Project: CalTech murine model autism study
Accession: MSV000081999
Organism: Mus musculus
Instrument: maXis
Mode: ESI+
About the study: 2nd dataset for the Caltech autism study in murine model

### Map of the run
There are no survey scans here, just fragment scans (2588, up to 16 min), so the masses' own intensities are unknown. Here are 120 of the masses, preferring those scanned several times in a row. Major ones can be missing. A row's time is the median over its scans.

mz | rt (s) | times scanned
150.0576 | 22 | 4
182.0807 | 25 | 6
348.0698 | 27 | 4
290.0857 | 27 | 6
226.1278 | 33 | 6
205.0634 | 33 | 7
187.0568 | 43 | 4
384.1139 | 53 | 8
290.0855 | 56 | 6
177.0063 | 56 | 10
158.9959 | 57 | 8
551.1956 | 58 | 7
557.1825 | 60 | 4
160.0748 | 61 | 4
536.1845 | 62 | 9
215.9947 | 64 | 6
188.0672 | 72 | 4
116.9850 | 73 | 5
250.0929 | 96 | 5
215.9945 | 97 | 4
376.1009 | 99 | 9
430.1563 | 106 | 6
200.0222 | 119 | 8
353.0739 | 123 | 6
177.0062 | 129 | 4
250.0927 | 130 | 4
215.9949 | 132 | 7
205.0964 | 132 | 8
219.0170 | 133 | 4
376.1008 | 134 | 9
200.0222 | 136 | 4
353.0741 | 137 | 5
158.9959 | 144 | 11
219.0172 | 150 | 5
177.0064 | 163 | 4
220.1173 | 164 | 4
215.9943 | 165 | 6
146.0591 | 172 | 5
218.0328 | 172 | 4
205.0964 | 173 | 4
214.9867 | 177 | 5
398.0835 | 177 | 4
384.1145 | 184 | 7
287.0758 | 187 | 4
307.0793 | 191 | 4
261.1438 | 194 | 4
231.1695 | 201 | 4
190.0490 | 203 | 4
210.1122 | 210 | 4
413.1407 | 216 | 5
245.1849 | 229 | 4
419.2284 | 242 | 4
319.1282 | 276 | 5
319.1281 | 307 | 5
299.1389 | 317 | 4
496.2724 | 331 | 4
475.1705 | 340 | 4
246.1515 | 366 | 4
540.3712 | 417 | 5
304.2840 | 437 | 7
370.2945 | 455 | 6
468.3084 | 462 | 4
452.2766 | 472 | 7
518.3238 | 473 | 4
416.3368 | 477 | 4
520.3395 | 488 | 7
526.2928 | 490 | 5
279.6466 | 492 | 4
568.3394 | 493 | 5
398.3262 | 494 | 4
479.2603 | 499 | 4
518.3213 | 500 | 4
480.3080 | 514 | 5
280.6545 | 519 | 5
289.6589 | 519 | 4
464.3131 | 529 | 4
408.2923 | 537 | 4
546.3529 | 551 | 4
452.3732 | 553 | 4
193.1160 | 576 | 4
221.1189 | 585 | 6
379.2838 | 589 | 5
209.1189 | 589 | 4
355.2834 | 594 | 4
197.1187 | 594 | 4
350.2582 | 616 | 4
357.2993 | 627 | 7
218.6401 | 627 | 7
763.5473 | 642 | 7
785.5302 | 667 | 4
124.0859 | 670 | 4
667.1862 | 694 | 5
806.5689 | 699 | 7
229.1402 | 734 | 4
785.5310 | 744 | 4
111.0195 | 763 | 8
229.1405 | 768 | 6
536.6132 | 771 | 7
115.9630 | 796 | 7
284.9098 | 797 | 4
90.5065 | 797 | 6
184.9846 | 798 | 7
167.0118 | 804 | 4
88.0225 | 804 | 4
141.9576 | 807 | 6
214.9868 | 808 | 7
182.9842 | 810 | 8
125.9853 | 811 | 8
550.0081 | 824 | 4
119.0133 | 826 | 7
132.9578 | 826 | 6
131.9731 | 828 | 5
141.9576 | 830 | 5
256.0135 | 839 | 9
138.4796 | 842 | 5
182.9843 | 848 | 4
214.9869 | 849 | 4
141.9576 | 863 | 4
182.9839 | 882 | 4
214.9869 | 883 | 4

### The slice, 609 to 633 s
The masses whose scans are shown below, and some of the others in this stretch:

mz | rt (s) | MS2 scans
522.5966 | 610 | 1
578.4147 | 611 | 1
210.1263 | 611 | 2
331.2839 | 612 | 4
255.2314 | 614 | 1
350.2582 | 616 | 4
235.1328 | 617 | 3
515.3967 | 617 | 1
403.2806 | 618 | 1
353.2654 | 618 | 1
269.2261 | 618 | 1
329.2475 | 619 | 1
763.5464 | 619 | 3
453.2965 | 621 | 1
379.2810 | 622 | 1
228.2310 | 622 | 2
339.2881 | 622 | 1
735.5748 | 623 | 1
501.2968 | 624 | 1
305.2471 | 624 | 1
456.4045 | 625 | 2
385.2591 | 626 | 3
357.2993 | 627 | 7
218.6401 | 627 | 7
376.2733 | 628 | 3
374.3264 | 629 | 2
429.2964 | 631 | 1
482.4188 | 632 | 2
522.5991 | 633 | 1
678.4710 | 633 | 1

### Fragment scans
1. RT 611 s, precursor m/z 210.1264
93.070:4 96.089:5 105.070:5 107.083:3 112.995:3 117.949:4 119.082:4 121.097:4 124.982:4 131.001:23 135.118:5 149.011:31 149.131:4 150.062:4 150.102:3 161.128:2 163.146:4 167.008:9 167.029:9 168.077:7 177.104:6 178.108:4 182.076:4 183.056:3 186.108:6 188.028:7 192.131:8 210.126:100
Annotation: By mass alone: 161.128 C7H17N2O2+, 105.070 C8H9+, 93.070 C7H9+. No confident formula. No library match.

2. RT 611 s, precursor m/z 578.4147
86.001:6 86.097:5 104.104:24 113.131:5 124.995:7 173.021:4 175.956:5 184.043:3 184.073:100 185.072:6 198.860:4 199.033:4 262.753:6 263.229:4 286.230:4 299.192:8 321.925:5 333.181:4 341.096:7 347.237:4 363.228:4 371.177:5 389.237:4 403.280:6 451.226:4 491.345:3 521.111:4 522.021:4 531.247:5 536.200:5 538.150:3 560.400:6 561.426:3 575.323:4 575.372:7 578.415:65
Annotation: Probably LPC 22:1, C30H60NO7P, as [M+H]+.
Peak assignments: 86.097 = C5H12N+ | 184.073 = C5H15NO4P+ | 578.415 = precursor

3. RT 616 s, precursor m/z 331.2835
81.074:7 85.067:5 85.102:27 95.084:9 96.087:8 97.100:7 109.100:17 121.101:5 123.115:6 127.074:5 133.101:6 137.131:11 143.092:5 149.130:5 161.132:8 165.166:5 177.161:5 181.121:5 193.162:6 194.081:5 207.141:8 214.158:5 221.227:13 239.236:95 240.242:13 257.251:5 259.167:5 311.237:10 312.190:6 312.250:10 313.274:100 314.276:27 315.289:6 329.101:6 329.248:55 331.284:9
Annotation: Ion formula C19H39O4+; adduct and structure open. This scan alone may not settle the call.

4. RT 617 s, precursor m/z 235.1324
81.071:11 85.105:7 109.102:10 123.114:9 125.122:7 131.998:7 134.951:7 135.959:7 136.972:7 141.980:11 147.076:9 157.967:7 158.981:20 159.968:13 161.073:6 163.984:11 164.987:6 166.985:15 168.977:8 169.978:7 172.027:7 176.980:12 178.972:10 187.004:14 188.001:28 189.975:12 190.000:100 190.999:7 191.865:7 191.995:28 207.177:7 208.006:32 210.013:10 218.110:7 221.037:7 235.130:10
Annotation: No confident formula. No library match.

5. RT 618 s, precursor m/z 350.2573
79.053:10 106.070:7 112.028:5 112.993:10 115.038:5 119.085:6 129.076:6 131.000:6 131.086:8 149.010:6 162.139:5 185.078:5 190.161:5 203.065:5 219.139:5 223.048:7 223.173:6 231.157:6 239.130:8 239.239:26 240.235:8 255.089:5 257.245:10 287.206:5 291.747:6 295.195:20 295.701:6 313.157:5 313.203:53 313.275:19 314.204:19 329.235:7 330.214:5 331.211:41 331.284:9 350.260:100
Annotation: By mass alone: 119.085 C9H11+, 115.038 C5H7O3+. No confident formula. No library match.

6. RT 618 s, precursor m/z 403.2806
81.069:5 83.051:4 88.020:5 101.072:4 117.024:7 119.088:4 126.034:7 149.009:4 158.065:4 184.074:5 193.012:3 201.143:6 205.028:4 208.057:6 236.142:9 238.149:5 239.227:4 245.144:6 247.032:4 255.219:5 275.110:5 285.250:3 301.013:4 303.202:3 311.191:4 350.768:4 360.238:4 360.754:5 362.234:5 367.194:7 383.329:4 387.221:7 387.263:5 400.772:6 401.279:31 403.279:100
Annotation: Tentative composition C23H40NaO4+. This ion alone may not settle the call.

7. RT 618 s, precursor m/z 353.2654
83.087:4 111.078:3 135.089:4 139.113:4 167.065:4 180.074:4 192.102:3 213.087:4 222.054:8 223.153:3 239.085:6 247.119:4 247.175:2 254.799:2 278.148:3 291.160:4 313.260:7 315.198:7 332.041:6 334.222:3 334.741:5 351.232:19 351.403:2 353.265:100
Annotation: Ion formula C19H38NaO4+; adduct and structure open. This ion alone may not settle the call.

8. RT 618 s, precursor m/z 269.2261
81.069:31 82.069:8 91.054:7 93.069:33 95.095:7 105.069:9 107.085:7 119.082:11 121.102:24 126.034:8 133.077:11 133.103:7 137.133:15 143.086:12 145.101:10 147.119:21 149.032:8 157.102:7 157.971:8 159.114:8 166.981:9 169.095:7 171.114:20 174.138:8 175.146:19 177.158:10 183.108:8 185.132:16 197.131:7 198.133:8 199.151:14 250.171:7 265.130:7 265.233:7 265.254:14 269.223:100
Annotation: By mass alone: 145.101 C11H13+, 107.085 C8H11+, 105.069 C8H9+, 93.069 C7H9+, 91.054 C7H7+. Possible markers: 91.054 (benzyl or tropylium). No confident formula. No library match.

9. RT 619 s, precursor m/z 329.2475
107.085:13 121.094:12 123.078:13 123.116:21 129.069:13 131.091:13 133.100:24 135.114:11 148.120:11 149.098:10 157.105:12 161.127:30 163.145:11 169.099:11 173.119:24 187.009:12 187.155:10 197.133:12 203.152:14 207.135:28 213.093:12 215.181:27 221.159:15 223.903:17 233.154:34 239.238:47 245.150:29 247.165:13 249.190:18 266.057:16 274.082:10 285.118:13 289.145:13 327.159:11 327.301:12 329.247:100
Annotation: Tentative composition C22H33O2+. This scan alone may not settle the call. Some main peaks are unassigned, so the spectrum may be mixed.

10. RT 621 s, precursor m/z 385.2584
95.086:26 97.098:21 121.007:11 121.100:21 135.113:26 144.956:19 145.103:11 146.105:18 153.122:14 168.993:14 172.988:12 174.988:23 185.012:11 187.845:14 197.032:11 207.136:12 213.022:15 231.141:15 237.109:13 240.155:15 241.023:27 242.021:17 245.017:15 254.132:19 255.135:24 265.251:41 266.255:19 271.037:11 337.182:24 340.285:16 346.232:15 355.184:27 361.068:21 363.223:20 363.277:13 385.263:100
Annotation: By mass alone: 121.100 C9H13+, 95.086 C7H11+. No confident formula. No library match.

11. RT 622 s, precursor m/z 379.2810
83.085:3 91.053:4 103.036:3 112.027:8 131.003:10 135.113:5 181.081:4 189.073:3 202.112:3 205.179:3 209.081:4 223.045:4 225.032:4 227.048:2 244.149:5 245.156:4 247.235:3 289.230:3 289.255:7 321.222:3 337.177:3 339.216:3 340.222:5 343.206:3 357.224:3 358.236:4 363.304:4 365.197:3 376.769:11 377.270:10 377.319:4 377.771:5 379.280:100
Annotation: Ion formula C21H40NaO4+; adduct and structure open. This ion alone may not settle the call.

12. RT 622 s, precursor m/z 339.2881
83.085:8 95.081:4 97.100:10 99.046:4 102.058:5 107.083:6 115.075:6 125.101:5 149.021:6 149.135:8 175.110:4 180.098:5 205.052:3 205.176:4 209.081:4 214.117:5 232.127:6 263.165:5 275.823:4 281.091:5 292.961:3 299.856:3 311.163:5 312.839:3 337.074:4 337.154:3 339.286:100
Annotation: Tentative composition C21H39O3+. May be an in-source fragment.

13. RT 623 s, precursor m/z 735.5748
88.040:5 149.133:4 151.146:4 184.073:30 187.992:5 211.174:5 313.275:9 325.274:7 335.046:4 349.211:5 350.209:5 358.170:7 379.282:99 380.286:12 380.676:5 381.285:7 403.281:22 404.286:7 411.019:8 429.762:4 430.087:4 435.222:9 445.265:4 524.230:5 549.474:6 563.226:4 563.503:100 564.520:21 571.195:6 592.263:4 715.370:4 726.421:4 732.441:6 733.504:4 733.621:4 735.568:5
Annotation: Tentative composition C42H80NaO8+. This scan alone may not settle the call.
Peak assignments: 379.282 = C23H39O4+ | 735.568 = precursor

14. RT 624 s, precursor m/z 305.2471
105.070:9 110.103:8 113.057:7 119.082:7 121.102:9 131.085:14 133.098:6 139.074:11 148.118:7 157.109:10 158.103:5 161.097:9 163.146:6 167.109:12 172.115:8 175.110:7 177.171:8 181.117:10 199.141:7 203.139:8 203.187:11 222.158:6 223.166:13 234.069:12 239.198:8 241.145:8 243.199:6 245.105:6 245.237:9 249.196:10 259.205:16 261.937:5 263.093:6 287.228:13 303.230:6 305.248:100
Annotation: Precursor loses C2H6O to 259.205. By mass alone: 131.085 C10H11+. No confident formula. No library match.

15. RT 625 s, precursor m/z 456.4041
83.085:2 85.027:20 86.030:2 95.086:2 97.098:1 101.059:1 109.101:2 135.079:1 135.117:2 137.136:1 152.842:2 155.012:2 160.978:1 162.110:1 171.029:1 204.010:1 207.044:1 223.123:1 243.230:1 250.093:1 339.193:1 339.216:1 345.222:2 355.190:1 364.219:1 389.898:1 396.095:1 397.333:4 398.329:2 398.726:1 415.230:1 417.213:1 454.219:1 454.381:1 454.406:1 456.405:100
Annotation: By mass alone: 135.079 C9H11O+, 109.101 C8H13+, 85.027 C4H5O2+, 83.085 C6H11+. Tentative formulas, best first: C27H54NO4+ 0.30. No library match.

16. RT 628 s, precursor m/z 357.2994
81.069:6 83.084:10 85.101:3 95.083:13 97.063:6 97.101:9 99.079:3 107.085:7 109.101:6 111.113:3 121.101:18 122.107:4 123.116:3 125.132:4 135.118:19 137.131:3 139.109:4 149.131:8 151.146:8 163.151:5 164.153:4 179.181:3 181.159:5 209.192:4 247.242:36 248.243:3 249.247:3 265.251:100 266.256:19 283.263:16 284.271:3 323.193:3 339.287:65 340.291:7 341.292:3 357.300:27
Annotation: Lipid MG 18:1 (C21H40O4, [M+H]+), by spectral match.
Peak assignments: 81.069 = C6H9+ | 83.084 = C6H11+ | 85.101 = C6H13+ | 97.063 = C6H9O+ | 97.101 = C7H13+ | 107.085 = C8H11+ | 109.101 = C8H13+ | 121.101 = C9H13+ | 123.116 = C9H15+ | 125.132 = C9H17+ | 137.131 = C10H17+ | 265.251 = C18H33O+ (C3H8O3 lost) | 339.287 = C21H39O3+ (H2O lost) | 357.300 = precursor

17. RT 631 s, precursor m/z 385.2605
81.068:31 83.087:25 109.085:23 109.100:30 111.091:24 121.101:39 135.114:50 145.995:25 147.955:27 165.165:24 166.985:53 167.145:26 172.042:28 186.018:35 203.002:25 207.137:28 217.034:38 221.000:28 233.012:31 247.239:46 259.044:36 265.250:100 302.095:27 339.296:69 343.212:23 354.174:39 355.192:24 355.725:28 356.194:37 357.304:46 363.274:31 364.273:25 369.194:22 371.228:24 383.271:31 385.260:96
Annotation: Precursor loses C3H6 to 343.212. By mass alone: 121.101 C9H13+, 111.091 C6H11N2+. No confident formula. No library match.

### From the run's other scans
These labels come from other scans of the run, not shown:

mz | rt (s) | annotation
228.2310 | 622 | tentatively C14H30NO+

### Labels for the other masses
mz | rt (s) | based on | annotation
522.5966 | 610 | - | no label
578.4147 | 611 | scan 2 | likely LPC 22:1, C30H60NO7P [M+H]+
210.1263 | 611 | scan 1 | no label
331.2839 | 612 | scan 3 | probably C19H39O4+
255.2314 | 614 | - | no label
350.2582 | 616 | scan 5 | no label
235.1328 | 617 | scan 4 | no label
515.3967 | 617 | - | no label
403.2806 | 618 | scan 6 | tentatively C23H40NaO4+
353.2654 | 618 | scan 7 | probably C19H38NaO4+
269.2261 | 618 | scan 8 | no label
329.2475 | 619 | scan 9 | tentatively C22H33O2+ (the spectrum may be mixed)
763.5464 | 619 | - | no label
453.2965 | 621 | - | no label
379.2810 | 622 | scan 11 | probably C21H40NaO4+
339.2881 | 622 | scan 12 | tentatively C21H39O3+
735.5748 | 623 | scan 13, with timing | probably [2M+Na]+ of the molecule that gives 357.2993 (putatively MG 18:1)
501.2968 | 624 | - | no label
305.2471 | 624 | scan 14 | no label
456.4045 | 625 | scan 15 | no label
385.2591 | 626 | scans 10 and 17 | no label
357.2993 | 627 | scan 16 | putatively MG 18:1, C21H40O4 [M+H]+
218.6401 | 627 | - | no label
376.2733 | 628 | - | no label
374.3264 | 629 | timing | probably [M+NH4]+ of the molecule that gives 357.2993 (putatively MG 18:1)
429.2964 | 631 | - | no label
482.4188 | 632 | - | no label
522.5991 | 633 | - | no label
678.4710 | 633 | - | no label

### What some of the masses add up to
- At 627 s, 3 masses probably come from one molecule, putatively MG 18:1 (C21H40O4): 357.2993 [M+H]+, 374.3264 [M+NH4]+ and 735.5748 [2M+Na]+.